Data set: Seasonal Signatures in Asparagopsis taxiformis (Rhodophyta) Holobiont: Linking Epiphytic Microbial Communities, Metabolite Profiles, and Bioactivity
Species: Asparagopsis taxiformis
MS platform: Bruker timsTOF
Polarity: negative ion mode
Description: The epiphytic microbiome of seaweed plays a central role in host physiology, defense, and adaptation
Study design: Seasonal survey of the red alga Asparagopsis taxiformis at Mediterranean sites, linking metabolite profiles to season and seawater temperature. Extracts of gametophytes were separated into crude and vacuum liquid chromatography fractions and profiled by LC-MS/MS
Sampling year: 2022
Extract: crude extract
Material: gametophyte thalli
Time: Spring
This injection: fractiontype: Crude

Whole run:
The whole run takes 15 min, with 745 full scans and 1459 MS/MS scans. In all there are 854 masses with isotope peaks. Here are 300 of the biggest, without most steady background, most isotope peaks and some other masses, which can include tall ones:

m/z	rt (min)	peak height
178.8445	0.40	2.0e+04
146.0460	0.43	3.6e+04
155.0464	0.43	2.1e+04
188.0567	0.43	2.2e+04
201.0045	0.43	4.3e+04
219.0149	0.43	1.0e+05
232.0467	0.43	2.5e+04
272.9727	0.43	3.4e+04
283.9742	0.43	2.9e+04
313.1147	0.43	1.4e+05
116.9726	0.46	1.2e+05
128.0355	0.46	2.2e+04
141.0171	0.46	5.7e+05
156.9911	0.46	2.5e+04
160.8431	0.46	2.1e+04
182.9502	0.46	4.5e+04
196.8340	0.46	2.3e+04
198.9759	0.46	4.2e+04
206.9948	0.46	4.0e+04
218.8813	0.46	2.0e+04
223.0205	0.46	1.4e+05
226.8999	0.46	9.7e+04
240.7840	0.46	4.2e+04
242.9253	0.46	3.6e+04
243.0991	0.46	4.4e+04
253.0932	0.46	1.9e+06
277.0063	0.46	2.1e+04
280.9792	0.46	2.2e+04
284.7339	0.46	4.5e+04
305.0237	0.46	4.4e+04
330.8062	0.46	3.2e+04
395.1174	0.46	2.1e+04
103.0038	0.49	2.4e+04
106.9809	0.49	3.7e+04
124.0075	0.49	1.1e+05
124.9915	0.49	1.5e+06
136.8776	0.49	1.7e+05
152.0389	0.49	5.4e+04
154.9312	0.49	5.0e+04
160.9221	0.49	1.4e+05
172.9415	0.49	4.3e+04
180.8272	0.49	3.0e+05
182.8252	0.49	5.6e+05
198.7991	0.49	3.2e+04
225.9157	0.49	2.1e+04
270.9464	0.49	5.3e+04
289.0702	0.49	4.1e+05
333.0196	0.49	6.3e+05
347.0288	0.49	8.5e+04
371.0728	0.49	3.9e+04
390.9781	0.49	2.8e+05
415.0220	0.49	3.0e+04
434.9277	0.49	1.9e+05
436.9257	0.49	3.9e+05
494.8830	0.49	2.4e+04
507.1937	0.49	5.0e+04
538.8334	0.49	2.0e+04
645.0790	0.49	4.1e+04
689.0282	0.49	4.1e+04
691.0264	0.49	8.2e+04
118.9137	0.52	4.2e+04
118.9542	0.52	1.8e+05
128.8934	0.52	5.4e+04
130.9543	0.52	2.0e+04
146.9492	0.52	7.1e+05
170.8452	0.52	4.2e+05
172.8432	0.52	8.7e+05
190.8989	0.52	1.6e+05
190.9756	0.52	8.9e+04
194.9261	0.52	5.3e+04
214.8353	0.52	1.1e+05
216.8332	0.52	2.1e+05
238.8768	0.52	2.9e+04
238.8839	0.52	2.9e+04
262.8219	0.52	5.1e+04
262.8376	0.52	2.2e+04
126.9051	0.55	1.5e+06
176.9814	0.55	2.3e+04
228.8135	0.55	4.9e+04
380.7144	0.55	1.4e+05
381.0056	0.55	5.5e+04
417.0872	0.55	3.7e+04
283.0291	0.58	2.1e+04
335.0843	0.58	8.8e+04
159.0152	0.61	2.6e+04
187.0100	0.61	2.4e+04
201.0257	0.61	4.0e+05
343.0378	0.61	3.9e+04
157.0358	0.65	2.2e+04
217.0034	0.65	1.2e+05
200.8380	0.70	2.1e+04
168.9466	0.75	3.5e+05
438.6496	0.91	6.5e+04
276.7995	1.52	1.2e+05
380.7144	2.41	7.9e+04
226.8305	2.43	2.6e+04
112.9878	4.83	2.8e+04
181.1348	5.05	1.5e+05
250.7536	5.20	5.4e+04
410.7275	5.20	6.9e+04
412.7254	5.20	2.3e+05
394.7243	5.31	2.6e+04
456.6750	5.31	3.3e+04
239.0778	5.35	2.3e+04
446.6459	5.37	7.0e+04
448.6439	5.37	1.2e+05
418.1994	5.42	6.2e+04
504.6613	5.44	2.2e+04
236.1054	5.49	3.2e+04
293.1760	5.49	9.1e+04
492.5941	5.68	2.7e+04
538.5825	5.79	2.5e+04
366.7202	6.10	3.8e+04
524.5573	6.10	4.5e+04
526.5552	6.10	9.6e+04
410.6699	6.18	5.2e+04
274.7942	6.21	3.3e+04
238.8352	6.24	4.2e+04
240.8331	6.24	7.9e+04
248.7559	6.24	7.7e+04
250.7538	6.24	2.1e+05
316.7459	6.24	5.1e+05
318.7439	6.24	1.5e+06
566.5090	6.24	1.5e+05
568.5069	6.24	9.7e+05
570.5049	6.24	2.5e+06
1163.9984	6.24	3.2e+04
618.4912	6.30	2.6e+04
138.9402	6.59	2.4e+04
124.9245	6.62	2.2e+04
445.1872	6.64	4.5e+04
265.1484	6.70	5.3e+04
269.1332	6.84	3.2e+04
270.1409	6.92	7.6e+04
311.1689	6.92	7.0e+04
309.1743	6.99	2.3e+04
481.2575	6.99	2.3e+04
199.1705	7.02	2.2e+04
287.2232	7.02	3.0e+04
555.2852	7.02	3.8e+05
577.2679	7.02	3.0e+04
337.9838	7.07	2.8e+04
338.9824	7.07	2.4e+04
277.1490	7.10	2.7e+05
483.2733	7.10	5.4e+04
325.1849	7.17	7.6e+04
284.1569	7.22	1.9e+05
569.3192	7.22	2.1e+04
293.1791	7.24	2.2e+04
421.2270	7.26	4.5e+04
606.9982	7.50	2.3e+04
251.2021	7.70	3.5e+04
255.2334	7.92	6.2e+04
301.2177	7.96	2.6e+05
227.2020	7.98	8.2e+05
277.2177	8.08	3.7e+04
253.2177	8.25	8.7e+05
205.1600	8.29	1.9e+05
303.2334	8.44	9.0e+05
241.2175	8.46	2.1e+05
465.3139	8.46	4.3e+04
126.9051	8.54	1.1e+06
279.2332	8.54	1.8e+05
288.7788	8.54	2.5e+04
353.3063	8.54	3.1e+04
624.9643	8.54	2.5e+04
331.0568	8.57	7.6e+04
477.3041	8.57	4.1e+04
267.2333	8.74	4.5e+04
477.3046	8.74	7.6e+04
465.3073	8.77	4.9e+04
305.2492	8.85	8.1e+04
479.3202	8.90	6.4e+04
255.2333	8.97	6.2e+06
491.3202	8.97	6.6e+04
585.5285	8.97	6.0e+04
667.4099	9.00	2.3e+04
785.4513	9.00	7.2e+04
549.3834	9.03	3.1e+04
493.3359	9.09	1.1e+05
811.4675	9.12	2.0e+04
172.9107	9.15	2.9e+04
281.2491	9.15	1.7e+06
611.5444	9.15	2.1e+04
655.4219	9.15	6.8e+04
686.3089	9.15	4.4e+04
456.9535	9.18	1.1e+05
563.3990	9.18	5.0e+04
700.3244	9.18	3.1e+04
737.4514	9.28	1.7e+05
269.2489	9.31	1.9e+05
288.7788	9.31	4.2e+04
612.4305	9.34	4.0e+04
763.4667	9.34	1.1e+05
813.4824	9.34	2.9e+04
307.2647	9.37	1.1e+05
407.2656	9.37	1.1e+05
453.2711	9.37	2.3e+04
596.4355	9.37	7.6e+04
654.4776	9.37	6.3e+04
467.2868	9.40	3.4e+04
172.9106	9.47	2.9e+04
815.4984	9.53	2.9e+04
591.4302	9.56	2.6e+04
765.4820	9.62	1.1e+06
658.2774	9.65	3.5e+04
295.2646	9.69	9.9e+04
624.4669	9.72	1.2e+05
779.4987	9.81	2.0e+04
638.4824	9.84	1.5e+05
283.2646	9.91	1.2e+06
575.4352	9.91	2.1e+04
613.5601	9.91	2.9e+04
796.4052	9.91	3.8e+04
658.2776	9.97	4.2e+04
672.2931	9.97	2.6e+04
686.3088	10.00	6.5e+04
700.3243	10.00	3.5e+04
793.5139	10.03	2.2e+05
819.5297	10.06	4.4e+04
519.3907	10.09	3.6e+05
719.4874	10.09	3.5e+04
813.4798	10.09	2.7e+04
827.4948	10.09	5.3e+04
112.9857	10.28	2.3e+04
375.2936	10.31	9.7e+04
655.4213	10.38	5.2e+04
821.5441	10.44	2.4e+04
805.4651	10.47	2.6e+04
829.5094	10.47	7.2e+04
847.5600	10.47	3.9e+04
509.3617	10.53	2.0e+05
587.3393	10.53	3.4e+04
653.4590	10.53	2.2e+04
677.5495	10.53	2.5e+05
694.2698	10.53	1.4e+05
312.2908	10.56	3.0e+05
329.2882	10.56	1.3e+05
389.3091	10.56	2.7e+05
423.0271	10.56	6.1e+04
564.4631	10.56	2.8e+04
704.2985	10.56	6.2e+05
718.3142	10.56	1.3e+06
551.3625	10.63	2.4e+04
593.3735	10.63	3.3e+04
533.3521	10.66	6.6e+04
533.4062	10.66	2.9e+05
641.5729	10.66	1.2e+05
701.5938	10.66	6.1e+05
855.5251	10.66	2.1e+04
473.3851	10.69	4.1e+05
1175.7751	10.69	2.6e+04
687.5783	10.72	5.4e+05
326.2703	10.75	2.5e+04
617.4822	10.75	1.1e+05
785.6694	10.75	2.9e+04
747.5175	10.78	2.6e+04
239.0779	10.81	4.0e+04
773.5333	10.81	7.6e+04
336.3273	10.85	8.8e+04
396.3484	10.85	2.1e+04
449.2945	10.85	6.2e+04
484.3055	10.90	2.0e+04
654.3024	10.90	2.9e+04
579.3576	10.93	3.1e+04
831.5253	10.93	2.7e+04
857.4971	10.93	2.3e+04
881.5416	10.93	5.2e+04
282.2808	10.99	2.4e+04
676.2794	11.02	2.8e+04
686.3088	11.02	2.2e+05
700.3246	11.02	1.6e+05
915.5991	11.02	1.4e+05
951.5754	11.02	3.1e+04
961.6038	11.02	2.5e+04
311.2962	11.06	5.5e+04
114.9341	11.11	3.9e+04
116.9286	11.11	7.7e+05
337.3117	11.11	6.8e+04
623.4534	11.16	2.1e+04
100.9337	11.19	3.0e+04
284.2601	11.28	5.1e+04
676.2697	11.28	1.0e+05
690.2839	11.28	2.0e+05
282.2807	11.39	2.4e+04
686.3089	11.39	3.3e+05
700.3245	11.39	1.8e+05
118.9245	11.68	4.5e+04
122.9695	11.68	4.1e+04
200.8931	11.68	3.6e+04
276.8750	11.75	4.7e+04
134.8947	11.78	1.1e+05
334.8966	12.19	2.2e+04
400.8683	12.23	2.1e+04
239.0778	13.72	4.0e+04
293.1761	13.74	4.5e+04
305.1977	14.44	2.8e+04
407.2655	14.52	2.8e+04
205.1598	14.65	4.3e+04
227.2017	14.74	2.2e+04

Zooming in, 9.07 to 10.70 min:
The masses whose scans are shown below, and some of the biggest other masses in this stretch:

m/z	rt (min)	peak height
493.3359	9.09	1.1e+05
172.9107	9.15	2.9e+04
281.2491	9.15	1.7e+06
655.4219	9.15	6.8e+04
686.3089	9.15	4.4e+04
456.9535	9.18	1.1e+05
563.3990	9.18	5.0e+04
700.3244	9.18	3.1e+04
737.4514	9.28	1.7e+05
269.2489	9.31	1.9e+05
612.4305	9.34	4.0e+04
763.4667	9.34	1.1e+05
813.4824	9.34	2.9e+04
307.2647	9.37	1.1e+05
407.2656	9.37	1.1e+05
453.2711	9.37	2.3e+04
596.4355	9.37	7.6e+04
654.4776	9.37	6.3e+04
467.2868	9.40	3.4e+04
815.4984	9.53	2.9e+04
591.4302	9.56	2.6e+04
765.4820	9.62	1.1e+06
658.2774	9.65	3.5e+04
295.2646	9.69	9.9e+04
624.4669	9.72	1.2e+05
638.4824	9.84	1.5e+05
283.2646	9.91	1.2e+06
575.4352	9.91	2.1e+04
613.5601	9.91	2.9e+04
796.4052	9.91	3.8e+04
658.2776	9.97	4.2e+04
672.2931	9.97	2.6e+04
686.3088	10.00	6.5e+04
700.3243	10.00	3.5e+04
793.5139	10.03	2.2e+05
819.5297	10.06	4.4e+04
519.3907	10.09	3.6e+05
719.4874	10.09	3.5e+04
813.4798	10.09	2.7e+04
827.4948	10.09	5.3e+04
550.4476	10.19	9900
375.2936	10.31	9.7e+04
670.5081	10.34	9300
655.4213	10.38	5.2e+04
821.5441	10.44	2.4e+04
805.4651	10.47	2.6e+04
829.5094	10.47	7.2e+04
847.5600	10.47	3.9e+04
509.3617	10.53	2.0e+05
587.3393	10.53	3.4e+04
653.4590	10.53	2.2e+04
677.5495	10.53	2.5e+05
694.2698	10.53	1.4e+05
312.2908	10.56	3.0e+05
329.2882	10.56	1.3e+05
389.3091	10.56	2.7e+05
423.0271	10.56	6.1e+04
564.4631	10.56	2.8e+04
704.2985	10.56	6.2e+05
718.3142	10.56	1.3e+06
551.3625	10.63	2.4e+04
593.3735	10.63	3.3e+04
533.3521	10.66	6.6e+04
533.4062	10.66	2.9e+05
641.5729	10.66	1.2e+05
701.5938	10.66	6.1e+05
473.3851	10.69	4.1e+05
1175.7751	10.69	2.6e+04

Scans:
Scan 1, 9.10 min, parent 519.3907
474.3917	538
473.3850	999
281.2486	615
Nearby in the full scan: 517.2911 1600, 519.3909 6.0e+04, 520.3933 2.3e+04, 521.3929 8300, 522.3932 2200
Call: Best ion formula, uncertain: C28H55O8-. Confidence 0.57.
Peak formulas, by exact mass: 281.2486: C18H33O2-; 473.3850: C27H53O6- (CH2O2 lost)

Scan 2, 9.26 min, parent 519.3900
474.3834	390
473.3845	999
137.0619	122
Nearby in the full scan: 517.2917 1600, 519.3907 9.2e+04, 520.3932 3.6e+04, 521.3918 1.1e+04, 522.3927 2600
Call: Composition C28H55O8-; not identified further. Confidence 0.92.
Peak formulas, by exact mass: 473.3845: C27H53O6- (CH2O2 lost)

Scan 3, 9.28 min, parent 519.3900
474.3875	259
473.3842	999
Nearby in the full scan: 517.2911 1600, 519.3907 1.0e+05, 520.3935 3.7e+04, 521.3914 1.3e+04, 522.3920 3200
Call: Best ion formula, uncertain: C28H55O8-. Confidence 0.72.
Peak formulas, by exact mass: 473.3842: C27H53O6- (CH2O2 lost)

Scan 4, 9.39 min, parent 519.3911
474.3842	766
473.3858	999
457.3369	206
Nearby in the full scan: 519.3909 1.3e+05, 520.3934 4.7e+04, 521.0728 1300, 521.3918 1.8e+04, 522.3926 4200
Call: Composition C28H55O8-; not identified further. This scan alone may not settle the call. Confidence 0.95.
Peak formulas, by exact mass: 473.3858: C27H53O6- (CH2O2 lost)

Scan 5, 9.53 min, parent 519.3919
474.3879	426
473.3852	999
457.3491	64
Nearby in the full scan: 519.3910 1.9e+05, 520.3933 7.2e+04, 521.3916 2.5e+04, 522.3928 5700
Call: Best ion formula, uncertain: C28H55O8-. Confidence 0.72.
Peak formulas, by exact mass: 473.3852: C27H53O6- (CH2O2 lost)

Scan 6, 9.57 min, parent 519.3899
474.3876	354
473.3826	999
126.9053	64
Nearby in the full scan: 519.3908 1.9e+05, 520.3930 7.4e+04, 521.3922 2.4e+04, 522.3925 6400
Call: Composition C28H55O8-; not identified further. This scan alone may not settle the call.

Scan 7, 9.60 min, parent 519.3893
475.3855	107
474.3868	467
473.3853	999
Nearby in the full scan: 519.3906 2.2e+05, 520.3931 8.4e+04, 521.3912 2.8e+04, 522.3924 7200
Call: Composition C28H55O8-; not identified further. This scan alone may not settle the call. Confidence 0.92.
Peak formulas, by exact mass: 473.3853: C27H53O6- (CH2O2 lost)

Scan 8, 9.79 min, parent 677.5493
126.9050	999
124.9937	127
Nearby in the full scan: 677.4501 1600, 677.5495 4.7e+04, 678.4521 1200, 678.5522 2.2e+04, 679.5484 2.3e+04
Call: Reads as inorganic or metal-containing ion. This scan alone may not settle the call. Confidence 0.78.

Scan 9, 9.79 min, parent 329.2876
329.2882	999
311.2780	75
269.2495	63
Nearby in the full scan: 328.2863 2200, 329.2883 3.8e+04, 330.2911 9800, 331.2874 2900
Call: Best ion formula, uncertain: C20H41OS-. This scan alone may not settle the call. Confidence 0.70.
Peak formulas, by exact mass: 311.2780: C20H39S- (H2O lost); 329.2882: C20H41OS- precursor

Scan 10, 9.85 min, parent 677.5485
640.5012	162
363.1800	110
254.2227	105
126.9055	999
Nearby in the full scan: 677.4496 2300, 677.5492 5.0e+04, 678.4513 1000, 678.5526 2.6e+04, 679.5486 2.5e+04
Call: Reads as inorganic or metal-containing ion. This scan alone may not settle the call. Confidence 0.78.

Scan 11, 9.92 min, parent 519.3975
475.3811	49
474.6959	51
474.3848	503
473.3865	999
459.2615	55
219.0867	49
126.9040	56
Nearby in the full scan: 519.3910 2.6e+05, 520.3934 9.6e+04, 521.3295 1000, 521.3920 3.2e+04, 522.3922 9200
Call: Best ion formula, uncertain: C34H51N2O2-. This scan alone may not settle the call.

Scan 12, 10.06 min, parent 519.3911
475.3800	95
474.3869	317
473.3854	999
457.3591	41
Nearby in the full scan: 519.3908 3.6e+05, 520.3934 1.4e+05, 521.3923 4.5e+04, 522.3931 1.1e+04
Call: Composition C28H55O8-; not identified further. This scan alone may not settle the call. Confidence 0.95.
Peak formulas, by exact mass: 473.3854: C27H53O6- (CH2O2 lost)

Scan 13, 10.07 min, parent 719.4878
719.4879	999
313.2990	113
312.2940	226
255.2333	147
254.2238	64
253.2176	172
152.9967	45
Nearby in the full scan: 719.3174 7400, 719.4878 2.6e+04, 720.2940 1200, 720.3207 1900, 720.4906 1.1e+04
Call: Level 3: PG 16:0_16:1 | C38H73O10P | [M-H]-.
Peak formulas, by exact mass: 152.9967: C3H6O5P-; 253.2176: C16H29O2-; 255.2333: C16H31O2-; 719.4879: C38H72O10P- precursor

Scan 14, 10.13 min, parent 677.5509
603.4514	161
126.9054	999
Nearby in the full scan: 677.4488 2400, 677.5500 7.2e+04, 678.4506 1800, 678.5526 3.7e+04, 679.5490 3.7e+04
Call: Reads as inorganic or metal-containing ion. This scan alone may not settle the call. Confidence 0.78.

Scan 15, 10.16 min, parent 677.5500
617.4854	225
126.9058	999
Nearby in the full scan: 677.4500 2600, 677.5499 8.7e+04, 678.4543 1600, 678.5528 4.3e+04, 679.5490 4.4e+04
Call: Reads as inorganic or metal-containing ion. This scan alone may not settle the call. Confidence 0.78.

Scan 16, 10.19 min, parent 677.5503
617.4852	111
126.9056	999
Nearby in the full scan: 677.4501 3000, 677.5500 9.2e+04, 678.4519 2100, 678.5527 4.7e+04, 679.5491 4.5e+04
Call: Reads as inorganic or metal-containing ion. This scan alone may not settle the call. Confidence 0.78.

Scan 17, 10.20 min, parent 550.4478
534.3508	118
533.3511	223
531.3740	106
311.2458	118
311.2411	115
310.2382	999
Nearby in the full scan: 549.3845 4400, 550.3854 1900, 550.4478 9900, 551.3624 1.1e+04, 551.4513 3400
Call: [M-H]- of C33H61NO5; a weak lead is CC(C)CCCCCCCC=CCCC(=O)OC(CCCCCCCCCCC(C)C)CC(=O)NCC(=O)O or something close to it. Confidence 0.50.
Peak formulas, by exact mass: 310.2382: C18H32NO3-

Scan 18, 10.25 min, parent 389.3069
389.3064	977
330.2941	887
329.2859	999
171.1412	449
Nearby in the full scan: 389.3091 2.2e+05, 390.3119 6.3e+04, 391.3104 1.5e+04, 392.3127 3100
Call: Best ion formula, uncertain: C25H41O3-. Confidence 0.78.
Peak formulas, by exact mass: 329.2859: C23H37O- (C2H4O2 lost); 330.2941: C23H38O-•; 389.3064: C25H41O3- precursor

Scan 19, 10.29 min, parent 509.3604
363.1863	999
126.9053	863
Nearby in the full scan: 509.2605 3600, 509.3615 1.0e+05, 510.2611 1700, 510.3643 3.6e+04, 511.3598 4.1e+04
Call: Best ion formula, uncertain: C27H54ClO6-. Another ion of the same compound would help confirm this. Much of the strong signal is not assigned to this ion.

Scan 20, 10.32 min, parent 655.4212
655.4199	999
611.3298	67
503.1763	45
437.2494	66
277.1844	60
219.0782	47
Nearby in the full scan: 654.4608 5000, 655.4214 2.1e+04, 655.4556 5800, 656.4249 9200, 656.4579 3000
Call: Composition C39H59O8-; not identified further. This scan alone may not settle the call.

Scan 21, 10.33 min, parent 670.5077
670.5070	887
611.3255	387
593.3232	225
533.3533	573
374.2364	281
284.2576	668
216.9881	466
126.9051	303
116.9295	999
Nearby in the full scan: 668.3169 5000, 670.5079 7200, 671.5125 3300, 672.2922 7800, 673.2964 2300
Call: Best ion formula, uncertain: C38H72NO6S-. This scan alone may not settle the call. Much of the strong signal is not assigned to this ion.

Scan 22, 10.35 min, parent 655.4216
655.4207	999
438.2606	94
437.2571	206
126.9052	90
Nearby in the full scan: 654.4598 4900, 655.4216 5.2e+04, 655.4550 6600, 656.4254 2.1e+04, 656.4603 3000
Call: Best ion formula, uncertain: C39H59O8-. This scan alone may not settle the call.

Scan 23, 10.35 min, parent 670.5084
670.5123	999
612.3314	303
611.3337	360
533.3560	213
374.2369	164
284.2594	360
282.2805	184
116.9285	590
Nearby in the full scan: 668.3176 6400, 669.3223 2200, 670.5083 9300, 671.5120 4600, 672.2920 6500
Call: Best ion formula, uncertain: C38H72NO6S-. This scan alone may not settle the call.

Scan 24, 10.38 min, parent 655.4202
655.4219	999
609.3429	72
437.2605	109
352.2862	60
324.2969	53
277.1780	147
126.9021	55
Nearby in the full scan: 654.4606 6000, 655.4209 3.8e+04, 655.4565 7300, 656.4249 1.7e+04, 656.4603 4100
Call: Best ion formula, uncertain: C39H59O8-. This scan alone may not settle the call.

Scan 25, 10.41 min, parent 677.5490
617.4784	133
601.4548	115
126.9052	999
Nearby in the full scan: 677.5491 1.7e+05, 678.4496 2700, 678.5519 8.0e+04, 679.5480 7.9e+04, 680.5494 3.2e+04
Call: Reads as inorganic or metal-containing ion. This scan alone may not settle the call. Confidence 0.78.

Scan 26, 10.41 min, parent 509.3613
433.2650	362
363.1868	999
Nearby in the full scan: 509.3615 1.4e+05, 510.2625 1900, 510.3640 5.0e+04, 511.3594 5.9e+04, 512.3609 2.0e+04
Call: Best ion formula, uncertain: C27H54ClO6-. Another ion of the same compound would help confirm this. Much of the strong signal is not assigned to this ion.

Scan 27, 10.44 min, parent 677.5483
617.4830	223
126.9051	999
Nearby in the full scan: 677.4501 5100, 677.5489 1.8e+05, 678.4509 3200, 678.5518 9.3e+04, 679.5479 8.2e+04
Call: Reads as inorganic or metal-containing ion. This scan alone may not settle the call. Confidence 0.78.

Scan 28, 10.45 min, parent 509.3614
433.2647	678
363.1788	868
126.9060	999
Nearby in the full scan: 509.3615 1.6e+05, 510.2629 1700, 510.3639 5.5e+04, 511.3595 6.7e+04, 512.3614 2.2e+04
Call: Best ion formula, uncertain: C33H49O4-. This scan alone may not settle the call. Much of the strong signal is not assigned to this ion.

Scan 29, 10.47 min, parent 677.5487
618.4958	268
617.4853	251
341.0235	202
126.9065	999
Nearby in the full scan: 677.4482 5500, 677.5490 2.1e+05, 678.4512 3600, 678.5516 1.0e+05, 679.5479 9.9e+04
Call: Reads as inorganic or metal-containing ion. This scan alone may not settle the call. Confidence 0.78.

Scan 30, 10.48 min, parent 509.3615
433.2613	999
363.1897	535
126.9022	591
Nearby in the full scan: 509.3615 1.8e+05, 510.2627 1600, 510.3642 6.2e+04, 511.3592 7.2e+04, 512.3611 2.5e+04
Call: Best ion formula, uncertain: C33H49O4-. This scan alone may not settle the call. Much of the strong signal is not assigned to this ion.

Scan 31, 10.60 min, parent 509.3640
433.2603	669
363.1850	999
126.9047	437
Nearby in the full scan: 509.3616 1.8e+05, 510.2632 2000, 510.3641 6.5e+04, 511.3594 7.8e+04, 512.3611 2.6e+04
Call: Best ion formula, uncertain: C33H49O4-. This scan alone may not settle the call. Much of the strong signal is not assigned to this ion.

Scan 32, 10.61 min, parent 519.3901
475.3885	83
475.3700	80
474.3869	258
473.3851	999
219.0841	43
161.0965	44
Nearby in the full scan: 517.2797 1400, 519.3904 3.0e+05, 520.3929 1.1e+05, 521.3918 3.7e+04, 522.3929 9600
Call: Best ion formula, uncertain: C28H55O8-. This scan alone may not settle the call. Confidence 0.84.
Peak formulas, by exact mass: 161.0965: C11H13O-; 473.3851: C27H53O6- (CH2O2 lost)

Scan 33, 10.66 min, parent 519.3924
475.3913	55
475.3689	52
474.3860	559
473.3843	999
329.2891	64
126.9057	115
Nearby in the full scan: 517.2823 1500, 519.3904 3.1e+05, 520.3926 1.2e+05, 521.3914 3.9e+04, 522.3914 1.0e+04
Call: Best ion formula, uncertain: C28H55O8-. This scan alone may not settle the call. Confidence 0.84.
Peak formulas, by exact mass: 473.3843: C27H53O6- (CH2O2 lost)

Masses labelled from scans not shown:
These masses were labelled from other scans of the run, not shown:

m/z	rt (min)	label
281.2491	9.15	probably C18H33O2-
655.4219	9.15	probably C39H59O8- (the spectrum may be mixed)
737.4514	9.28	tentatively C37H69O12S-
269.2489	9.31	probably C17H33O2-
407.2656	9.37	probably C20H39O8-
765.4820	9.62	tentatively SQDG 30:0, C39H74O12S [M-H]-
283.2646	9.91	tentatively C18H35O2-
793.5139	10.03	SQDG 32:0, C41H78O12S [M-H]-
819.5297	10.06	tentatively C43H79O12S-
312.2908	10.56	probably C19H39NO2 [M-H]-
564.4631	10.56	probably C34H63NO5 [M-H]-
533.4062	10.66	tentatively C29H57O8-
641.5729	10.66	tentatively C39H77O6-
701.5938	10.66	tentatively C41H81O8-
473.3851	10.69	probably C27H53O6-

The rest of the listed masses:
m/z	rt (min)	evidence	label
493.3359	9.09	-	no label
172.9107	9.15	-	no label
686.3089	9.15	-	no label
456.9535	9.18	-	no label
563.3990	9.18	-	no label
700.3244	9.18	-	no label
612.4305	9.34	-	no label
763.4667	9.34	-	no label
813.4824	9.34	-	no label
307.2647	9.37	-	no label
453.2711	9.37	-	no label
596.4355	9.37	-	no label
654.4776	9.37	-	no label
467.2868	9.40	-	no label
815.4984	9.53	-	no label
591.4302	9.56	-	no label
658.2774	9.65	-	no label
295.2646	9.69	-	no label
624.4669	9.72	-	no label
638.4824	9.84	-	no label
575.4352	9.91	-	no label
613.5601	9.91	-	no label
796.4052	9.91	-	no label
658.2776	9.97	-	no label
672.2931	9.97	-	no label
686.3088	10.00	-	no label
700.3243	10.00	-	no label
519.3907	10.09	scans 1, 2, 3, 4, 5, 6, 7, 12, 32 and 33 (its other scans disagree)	tentatively C28H55O8-
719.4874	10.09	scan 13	PG 16:0_16:1 or its isomer BMP, C38H73O10P [M-H]-
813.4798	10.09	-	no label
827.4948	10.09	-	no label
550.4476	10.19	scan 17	tentatively CC(C)CCCCCCCC=CCCC(=O)OC(CCCCCCCCCCC(C)C)CC(=O)NCC(=O)O or an isomer, C33H61NO5 [M-H]-
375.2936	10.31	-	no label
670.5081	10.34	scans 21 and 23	tentatively C38H72NO6S- (the spectrum may be mixed)
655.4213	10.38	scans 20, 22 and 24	probably C39H59O8-
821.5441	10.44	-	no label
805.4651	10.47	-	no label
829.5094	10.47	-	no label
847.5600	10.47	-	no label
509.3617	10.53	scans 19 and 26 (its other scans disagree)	tentatively C27H54ClO6- (the spectrum may be mixed)
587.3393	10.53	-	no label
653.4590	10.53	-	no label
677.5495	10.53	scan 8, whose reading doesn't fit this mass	no label
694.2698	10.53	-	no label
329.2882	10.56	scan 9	tentatively C20H41OS-
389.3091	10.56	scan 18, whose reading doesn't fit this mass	no label
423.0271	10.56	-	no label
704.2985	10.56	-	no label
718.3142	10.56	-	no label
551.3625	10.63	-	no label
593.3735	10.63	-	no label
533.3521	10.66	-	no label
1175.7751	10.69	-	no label